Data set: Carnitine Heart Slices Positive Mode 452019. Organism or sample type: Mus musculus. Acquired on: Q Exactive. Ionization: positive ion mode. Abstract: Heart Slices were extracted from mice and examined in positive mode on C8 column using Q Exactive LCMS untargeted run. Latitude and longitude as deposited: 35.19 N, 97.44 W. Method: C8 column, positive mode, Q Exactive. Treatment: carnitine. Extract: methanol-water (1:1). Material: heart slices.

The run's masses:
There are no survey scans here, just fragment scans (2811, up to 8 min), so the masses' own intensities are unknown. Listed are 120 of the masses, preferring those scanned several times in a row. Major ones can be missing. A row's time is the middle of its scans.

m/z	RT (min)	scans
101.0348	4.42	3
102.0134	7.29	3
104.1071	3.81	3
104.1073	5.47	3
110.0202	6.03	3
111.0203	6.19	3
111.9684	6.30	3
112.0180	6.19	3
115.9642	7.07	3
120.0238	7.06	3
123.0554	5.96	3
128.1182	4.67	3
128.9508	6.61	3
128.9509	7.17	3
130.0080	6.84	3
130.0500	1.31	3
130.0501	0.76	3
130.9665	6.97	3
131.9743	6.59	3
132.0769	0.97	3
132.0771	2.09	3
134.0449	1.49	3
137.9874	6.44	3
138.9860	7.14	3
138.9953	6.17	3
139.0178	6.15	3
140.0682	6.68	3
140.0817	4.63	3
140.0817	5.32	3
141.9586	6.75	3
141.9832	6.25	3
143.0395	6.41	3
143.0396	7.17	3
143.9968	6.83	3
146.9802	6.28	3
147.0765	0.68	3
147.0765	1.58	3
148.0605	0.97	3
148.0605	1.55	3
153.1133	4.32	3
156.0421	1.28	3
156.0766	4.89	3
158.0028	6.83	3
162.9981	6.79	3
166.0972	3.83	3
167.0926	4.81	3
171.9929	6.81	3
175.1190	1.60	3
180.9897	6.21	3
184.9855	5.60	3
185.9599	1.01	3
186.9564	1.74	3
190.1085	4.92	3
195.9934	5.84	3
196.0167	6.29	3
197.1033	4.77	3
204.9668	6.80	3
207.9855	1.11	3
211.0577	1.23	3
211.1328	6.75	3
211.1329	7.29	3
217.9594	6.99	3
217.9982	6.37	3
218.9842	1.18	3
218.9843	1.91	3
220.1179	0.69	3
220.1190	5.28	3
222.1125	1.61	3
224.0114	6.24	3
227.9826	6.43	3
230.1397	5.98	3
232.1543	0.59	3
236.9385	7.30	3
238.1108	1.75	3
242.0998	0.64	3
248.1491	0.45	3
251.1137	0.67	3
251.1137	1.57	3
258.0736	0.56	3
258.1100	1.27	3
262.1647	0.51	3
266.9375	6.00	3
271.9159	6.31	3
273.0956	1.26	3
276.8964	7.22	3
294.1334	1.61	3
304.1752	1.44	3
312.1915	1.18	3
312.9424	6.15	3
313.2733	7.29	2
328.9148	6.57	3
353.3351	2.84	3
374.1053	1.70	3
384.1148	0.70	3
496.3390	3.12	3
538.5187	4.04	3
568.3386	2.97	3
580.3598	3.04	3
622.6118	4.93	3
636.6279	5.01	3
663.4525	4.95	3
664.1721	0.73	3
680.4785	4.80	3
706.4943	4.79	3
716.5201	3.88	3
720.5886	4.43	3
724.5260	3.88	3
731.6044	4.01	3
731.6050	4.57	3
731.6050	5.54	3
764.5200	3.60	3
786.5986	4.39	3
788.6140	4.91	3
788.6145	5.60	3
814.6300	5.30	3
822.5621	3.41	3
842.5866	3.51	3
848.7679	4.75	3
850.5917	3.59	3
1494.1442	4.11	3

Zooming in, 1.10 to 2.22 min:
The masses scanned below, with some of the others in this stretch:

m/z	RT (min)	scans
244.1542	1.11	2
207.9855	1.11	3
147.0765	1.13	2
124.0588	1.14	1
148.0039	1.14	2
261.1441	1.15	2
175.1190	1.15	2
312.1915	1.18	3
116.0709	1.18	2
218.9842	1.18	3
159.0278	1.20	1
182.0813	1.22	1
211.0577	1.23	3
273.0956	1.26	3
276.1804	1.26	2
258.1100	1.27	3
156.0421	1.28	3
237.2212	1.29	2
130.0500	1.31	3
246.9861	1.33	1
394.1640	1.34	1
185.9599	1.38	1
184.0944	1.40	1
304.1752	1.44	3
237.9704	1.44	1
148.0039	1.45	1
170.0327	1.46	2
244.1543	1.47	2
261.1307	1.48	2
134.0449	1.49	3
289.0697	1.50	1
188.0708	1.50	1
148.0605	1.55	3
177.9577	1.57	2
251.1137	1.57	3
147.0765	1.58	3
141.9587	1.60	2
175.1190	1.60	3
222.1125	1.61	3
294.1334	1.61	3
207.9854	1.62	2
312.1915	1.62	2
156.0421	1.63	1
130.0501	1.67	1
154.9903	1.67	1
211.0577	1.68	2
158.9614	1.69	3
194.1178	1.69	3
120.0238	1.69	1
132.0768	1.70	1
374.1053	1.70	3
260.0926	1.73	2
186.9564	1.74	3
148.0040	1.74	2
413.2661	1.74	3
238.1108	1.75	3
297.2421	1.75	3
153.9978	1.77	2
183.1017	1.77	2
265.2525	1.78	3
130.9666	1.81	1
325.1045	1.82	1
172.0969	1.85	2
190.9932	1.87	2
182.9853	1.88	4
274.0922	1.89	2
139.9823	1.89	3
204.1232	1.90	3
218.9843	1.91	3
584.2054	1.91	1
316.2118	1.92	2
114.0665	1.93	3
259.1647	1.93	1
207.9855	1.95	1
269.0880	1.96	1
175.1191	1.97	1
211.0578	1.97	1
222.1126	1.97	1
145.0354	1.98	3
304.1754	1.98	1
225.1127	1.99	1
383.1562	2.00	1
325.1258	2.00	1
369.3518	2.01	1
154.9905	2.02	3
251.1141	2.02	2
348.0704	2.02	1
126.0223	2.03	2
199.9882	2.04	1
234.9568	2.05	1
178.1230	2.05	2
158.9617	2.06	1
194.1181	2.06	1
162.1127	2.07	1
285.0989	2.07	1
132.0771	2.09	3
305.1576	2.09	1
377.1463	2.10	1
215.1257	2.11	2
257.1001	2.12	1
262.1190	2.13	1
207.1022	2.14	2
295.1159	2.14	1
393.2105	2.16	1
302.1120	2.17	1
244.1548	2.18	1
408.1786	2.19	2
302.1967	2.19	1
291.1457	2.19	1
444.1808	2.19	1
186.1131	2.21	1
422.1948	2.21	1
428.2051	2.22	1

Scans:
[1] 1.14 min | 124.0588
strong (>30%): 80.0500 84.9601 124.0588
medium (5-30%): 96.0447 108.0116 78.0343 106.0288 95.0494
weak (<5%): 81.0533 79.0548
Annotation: Unassigned.

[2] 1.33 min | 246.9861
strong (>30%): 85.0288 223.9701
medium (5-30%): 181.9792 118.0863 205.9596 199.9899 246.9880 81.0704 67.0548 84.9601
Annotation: No confident match or formula.

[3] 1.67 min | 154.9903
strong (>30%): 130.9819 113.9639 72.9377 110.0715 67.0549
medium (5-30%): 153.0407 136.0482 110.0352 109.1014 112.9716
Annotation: Likely iron adduct ion: FeC4H7N2O+. This scan alone may not settle the call. Estimated probability 0.92.

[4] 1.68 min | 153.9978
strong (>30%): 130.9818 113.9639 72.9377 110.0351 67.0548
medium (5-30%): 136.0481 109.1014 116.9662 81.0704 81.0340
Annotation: No confident match or formula.

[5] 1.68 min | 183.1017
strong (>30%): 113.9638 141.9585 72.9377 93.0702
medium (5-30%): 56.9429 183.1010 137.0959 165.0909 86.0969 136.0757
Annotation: Losses from the precursor: H2O to 165.0909, CH2O2 to 137.0959. Low-mass fragments fit 93.0702 C7H9+.

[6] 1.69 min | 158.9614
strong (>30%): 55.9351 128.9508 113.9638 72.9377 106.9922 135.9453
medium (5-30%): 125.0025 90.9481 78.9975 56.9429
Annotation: Reads as salt cluster ion. Estimated probability 0.80.

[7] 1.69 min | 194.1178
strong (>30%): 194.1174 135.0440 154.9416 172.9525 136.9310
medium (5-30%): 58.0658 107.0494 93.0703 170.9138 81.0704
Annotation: Ion C11H16NO2+, likely [M+H]+ of C11H15NO2; structure open. Estimated probability 0.85.
Assigned peaks:
194.1174 C11H16NO2+ precursor
135.0440 C8H7O2+ (loss of C3H9N)
107.0494 C7H7O+ (loss of C4H9NO)
93.0703 C7H9+
81.0704 C6H9+
58.0658 C3H8N+

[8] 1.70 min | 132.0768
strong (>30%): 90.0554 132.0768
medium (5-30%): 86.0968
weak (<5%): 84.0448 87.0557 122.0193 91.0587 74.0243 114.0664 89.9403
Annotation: Likely Creatine, CN(CC(=O)O)C(=N)N (C4H9N3O2, [M+H]+). Estimated probability 0.88.
Assigned peaks:
132.0768 C4H10N3O2+ precursor
90.0554 C3H8NO2+ (loss of CH2N2)
Candidates for C4H9N3O2 [M+H]+, with the chance of each:
Creatine, CN(CC(=O)O)C(=N)N: 88%
other: 12%

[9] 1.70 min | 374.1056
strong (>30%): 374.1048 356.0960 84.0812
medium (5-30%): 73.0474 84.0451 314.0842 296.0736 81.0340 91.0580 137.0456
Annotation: Tentatively CC(=O)NC1C(O)CC(O)(C(=O)O)OC1C(O)C(CO)OC(C)=O or a related isomer (C13H21NO10, [M+Na]+). This scan alone may not settle the call. Estimated probability 0.50.
Assigned peaks:
374.1048 C13H21NNaO10+ precursor
356.0960 C13H19NNaO9+ (loss of H2O)
314.0842 C11H17NNaO8+ (loss of C2H4O2)
296.0736 C11H15NNaO7+ (loss of C2H6O3)
137.0456 C4H9O5+
84.0812 C5H10N+
84.0451 C4H6NO+
81.0340 C5H5O+

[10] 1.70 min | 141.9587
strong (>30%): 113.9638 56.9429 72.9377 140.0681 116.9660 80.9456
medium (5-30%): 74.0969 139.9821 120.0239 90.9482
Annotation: Likely iron adduct ion: FeC3H4NO2+. Estimated probability 0.97.

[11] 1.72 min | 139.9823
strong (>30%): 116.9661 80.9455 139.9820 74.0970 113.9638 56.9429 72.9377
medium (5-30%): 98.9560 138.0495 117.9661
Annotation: Reads as inorganic or metal-containing ion. Estimated probability 0.80.

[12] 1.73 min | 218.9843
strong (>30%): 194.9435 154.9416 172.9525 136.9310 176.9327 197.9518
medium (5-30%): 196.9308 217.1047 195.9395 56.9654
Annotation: Reads as inorganic or metal-containing ion. Estimated probability 0.80.

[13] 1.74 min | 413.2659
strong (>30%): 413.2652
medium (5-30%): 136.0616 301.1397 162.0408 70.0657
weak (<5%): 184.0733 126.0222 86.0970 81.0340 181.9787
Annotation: Low-mass fragments fit 86.0970 C5H12N+, 81.0340 C5H5O+, 70.0657 C4H8N+.

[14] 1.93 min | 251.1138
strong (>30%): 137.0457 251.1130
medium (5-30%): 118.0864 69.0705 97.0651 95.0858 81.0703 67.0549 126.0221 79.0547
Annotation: Ion formula probably C11H15N4O3+. This scan alone may not settle the call. Estimated probability 0.64.
Assigned peaks:
251.1130 C11H15N4O3+ precursor
137.0457 C5H5N4O+
118.0864 C5H12NO2+
97.0651 C6H9O+
95.0858 C7H11+
81.0703 C6H9+
79.0547 C6H7+
69.0705 C5H9+
67.0549 C5H7+

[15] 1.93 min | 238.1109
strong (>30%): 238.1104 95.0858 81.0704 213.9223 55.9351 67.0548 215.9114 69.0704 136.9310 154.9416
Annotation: Low-mass fragments fit 95.0858 C7H11+, 81.0704 C6H9+, 69.0704 C5H9+, 67.0548 C5H7+.

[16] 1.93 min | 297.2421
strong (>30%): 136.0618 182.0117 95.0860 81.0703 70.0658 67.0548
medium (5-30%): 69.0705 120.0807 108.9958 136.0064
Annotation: Low-mass fragments fit 95.0860 C7H11+, 81.0703 C6H9+, 70.0658 C4H8N+, 69.0705 C5H9+, 67.0548 C5H7+.

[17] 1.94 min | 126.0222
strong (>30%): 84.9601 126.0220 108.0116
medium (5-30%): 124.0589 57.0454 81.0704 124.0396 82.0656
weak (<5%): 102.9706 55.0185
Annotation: Composition C2H8NO3S+; not identified further. Some main peaks are unassigned, so the spectrum may be mixed.

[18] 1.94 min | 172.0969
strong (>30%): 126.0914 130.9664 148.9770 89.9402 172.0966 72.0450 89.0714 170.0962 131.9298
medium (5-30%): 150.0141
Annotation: Composition C8H14NO3+; not identified further. This scan alone may not settle the call. Some main peaks are unassigned, so the spectrum may be mixed.

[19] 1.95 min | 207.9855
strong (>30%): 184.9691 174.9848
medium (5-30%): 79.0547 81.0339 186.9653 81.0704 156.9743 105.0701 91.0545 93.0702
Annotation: Not annotated.

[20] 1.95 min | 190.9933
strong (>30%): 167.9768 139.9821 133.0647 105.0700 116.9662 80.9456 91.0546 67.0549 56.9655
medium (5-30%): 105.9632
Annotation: Reads as inorganic or metal-containing ion. This scan alone may not settle the call. Estimated probability 0.78.

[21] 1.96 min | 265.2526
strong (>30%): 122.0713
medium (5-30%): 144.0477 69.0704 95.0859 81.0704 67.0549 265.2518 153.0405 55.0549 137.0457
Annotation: Low-mass fragments fit 95.0859 C7H11+, 81.0704 C6H9+, 69.0704 C5H9+, 67.0549 C5H7+, 55.0549 C4H7+.

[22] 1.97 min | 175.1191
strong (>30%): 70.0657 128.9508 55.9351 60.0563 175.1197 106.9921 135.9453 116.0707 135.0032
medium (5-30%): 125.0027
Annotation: Tentatively Arginine, NC(N)=NCCCC(N)C(=O)O (C6H14N4O2, [M+H]+). Some main peaks are unassigned, so the spectrum may be mixed.

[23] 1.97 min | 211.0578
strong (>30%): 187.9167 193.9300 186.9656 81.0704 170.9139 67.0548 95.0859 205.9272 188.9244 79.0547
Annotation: Low-mass fragments fit 81.0704 C6H9+, 79.0547 C6H7+, 67.0548 C5H7+.

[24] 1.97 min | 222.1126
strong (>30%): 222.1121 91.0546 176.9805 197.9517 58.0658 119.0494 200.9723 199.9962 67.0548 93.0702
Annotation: Ion formula probably C12H16NO3+. This scan alone may not settle the call. Estimated probability 0.86.
Assigned peaks:
222.1121 C12H16NO3+ precursor
119.0494 C8H7O+
93.0702 C7H9+
91.0546 C7H7+
67.0548 C5H7+
58.0658 C3H8N+

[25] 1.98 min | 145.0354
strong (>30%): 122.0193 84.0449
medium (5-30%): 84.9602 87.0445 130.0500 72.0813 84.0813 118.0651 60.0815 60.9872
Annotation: Unassigned.

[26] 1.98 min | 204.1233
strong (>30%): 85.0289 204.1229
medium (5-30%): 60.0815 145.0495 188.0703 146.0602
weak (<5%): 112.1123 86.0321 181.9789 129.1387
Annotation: Ion formula probably C9H18NO4+. Estimated probability 0.87.
Assigned peaks:
204.1229 C9H18NO4+ precursor
145.0495 C6H9O4+ (loss of C3H9N)
112.1123 C7H14N+ (loss of C2H4O4)
85.0289 C4H5O2+
60.0815 C3H10N+

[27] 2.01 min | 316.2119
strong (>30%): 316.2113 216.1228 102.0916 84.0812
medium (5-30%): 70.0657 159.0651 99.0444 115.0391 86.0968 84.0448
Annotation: Ion C16H30NO5+, likely [M+H]+ of C16H29NO5; structure open. Estimated probability 0.85.
Assigned peaks:
316.2113 C16H30NO5+ precursor
216.1228 C10H18NO4+
159.0651 C7H11O4+
115.0391 C5H7O3+
102.0916 C5H12NO+
99.0444 C5H7O2+
86.0968 C5H12N+
84.0812 C5H10N+
84.0448 C4H6NO+
70.0657 C4H8N+
Candidates for C16H29NO5 [M+H]+, with the chance of each:
COC(=O)CCC(=O)OCCN1C(C)(C)CC(O)CC1(C)C: 48%
C=C(CC(=O)OC)OOCCN1C(C)(C)CC(O)CC1(C)C: 12%
other: 40%

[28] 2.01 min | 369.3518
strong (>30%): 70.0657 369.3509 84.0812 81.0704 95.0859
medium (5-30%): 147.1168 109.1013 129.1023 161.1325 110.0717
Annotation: Low-mass fragments fit 161.1325 C12H17+, 147.1168 C11H15+, 110.0717 C5H8N3+, 109.1013 C8H13+, 95.0859 C7H11+, 84.0812 C5H10N+, 81.0704 C6H9+, 70.0657 C4H8N+.

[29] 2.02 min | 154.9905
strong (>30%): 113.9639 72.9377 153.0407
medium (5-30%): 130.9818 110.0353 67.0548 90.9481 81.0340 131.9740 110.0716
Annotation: Likely iron adduct ion: FeC4H7N2O+. This scan alone may not settle the call. Estimated probability 0.92.

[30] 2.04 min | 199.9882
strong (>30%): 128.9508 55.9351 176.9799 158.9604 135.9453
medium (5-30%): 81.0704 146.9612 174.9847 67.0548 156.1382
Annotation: Reads as inorganic or metal-containing ion. Estimated probability 0.80.

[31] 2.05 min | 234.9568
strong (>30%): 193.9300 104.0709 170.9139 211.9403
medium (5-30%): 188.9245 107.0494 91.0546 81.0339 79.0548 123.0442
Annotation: Reads as inorganic or metal-containing ion. This scan alone may not settle the call. Estimated probability 0.78.

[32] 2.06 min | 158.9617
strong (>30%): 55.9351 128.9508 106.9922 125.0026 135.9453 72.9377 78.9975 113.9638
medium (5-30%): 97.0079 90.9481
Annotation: Reads as salt cluster ion. Estimated probability 0.80.

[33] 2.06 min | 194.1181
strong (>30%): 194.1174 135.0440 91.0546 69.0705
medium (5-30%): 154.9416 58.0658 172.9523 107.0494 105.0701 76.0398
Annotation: Ion formula probably C11H16NO2+. This scan alone may not settle the call. Estimated probability 0.78.
Assigned peaks:
194.1174 C11H16NO2+ precursor
135.0440 C8H7O2+ (loss of C3H9N)
107.0494 C7H7O+ (loss of C4H9NO)
105.0701 C8H9+ (loss of C3H7NO2)
91.0546 C7H7+
76.0398 C2H6NO2+
69.0705 C5H9+
58.0658 C3H8N+

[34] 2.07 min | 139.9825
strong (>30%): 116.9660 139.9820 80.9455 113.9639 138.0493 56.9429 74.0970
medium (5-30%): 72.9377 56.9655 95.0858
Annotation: Reads as inorganic or metal-containing ion. Estimated probability 0.80.

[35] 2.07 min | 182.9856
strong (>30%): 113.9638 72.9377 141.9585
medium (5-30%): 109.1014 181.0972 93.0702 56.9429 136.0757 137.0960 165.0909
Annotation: Reads as inorganic or metal-containing ion. Estimated probability 0.80.

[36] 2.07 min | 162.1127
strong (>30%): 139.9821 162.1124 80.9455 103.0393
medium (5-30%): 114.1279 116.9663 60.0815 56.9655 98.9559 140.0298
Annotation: Composition C7H16NO3+; not identified further. Some main peaks are unassigned, so the spectrum may be mixed.

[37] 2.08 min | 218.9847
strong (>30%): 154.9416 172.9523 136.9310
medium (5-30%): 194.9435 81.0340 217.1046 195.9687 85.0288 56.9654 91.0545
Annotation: Reads as inorganic or metal-containing ion. Estimated probability 0.80.

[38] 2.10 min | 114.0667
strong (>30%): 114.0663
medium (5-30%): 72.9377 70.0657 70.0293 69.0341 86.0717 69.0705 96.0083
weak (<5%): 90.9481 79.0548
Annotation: Losses from the precursor: CO to 86.0717. Low-mass fragments fit 70.0657 C4H8N+, 70.0293 C3H4NO+, 69.0705 C5H9+, 69.0341 C4H5O+.

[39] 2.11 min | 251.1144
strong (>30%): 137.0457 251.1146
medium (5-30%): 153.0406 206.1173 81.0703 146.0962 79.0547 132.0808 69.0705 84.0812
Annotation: Ranked ion formulas (unconfirmed): C11H15N4O3+, score 0.19. Low-mass fragments fit 146.0962 C10H12N+, 132.0808 C9H10N+, 84.0812 C5H10N+, 81.0703 C6H9+, 79.0547 C6H7+, 69.0705 C5H9+.

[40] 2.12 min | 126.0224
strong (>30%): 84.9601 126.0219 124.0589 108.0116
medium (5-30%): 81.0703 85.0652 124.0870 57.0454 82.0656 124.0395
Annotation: Composition C2H8NO3S+; not identified further. Some main peaks are unassigned, so the spectrum may be mixed.

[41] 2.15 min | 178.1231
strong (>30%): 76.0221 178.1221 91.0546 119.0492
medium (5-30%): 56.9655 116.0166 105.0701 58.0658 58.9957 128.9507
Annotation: Ion formula probably C11H16NO+. This scan alone may not settle the call.

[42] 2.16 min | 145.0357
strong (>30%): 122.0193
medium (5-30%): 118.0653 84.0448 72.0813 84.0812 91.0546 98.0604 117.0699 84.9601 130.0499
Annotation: Low-mass fragments fit 84.0448 C4H6NO+.

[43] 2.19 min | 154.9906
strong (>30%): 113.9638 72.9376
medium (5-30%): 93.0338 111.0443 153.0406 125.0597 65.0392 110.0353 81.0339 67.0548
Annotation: Likely iron adduct ion: FeC4H7N2O+. This scan alone may not settle the call. Estimated probability 0.92.

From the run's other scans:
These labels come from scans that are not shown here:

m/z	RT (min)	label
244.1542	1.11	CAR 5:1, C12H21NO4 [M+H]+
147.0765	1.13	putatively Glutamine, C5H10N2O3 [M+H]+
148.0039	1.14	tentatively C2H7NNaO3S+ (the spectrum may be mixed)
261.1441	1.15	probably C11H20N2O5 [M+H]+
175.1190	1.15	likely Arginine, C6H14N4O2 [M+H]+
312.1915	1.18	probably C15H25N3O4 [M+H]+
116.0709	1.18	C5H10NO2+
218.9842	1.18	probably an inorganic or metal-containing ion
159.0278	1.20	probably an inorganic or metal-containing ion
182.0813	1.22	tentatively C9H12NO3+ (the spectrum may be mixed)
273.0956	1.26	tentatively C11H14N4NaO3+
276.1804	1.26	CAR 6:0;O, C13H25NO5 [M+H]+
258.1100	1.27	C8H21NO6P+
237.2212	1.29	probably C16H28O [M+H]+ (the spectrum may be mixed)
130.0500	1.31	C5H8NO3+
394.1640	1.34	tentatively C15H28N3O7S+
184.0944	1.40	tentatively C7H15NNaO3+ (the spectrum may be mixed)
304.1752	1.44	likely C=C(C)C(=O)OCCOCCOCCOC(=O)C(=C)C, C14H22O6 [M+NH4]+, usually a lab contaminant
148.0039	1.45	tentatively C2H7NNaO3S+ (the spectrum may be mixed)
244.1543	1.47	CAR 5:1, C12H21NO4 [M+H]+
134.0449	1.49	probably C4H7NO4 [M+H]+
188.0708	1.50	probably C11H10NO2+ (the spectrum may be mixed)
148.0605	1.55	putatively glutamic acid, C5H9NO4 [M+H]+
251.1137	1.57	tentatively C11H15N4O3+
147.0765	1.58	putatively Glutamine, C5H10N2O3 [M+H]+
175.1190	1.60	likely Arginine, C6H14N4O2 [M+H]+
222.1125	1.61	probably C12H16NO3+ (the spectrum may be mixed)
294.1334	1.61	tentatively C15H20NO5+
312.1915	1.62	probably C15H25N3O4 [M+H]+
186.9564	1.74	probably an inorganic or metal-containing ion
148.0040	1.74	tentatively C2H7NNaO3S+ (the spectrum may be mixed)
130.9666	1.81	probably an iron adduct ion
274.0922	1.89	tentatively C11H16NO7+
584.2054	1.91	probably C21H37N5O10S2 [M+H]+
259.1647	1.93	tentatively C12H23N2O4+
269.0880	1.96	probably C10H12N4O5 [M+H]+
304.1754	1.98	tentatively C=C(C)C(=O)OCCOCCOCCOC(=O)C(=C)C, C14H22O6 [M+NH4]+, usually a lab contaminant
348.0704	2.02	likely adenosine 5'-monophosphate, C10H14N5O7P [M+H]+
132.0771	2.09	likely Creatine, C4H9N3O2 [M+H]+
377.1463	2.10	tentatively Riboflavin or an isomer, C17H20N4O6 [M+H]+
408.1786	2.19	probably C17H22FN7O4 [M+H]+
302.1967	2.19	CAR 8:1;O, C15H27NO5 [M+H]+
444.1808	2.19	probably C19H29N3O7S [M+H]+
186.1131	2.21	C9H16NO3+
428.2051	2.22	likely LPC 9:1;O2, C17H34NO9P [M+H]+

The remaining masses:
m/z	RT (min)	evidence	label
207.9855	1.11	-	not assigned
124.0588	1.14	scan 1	not assigned
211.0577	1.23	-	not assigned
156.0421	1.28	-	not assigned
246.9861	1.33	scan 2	not assigned
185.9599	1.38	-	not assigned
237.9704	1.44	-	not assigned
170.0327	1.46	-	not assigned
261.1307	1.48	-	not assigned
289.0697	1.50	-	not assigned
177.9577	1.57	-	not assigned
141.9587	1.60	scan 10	probably an iron adduct ion
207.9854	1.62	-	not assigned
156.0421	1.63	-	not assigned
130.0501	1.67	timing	probably [M+H-NH3]+ of the molecule that gives 147.0765 (putatively Glutamine)
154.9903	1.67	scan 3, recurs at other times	probably an iron adduct ion (perhaps background, or a peak's tail)
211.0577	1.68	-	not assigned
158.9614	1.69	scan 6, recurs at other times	probably a salt cluster ion (perhaps background, or a peak's tail)
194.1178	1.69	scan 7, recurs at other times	probably C11H15NO2 [M+H]+ (perhaps background, or a peak's tail)
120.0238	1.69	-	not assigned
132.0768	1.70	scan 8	likely Creatine, C4H9N3O2 [M+H]+
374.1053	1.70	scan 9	tentatively CC(=O)NC1C(O)CC(O)(C(=O)O)OC1C(O)C(CO)OC(C)=O or an isomer, C13H21NO10 [M+Na]+
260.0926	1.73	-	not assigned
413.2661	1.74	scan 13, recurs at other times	not assigned (perhaps background, or a peak's tail)
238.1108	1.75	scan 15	not assigned
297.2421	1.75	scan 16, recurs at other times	not assigned (perhaps background, or a peak's tail)
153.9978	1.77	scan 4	not assigned
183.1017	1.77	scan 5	not assigned
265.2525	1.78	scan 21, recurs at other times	not assigned (perhaps background, or a peak's tail)
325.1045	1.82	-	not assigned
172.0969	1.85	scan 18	probably C8H14NO3+ (the spectrum may be mixed)
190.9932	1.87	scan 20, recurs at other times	probably an inorganic or metal-containing ion (perhaps background, or a peak's tail)
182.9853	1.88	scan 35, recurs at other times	probably an inorganic or metal-containing ion (perhaps background, or a peak's tail)
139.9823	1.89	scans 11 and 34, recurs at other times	probably an inorganic or metal-containing ion (perhaps background, or a peak's tail)
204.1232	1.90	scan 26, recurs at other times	tentatively C9H18NO4+ (perhaps background, or a peak's tail)
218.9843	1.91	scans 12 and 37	probably an inorganic or metal-containing ion
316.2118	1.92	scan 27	probably C16H29NO5 [M+H]+
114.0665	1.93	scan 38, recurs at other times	not assigned (perhaps background, or a peak's tail)
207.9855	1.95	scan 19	not assigned
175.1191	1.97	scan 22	tentatively Arginine, C6H14N4O2 [M+H]+ (the spectrum may be mixed)
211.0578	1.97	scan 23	not assigned
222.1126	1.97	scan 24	tentatively C12H16NO3+
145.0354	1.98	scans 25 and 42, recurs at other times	not assigned (perhaps background, or a peak's tail)
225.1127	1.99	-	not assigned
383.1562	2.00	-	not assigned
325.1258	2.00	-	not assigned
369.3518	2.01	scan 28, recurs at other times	not assigned (perhaps background, or a peak's tail)
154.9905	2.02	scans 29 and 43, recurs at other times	probably an iron adduct ion (perhaps background, or a peak's tail)
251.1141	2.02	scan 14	tentatively C11H15N4O3+
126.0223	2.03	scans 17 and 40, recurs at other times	probably C2H8NO3S+ (the spectrum may be mixed) (perhaps background, or a peak's tail)
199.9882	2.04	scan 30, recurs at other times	probably an inorganic or metal-containing ion (perhaps background, or a peak's tail)
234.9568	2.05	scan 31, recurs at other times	probably an inorganic or metal-containing ion (perhaps background, or a peak's tail)
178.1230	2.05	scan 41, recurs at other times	tentatively C11H16NO+ (perhaps background, or a peak's tail)
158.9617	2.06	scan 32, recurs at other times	probably a salt cluster ion (perhaps background, or a peak's tail)
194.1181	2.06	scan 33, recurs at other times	tentatively C11H16NO2+ (perhaps background, or a peak's tail)
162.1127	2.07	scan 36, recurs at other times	probably C7H16NO3+ (the spectrum may be mixed) (perhaps background, or a peak's tail)
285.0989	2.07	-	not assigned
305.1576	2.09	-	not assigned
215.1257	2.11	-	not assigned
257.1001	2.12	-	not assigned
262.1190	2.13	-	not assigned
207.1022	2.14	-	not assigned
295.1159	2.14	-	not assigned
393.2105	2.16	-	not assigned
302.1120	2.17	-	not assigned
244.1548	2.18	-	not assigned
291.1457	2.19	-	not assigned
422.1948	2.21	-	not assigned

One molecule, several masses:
- At 1.58 min, 2 masses probably come from one molecule, putatively Glutamine (C5H10N2O3): 147.0765 [M+H]+ and 130.0501 [M+H-NH3]+.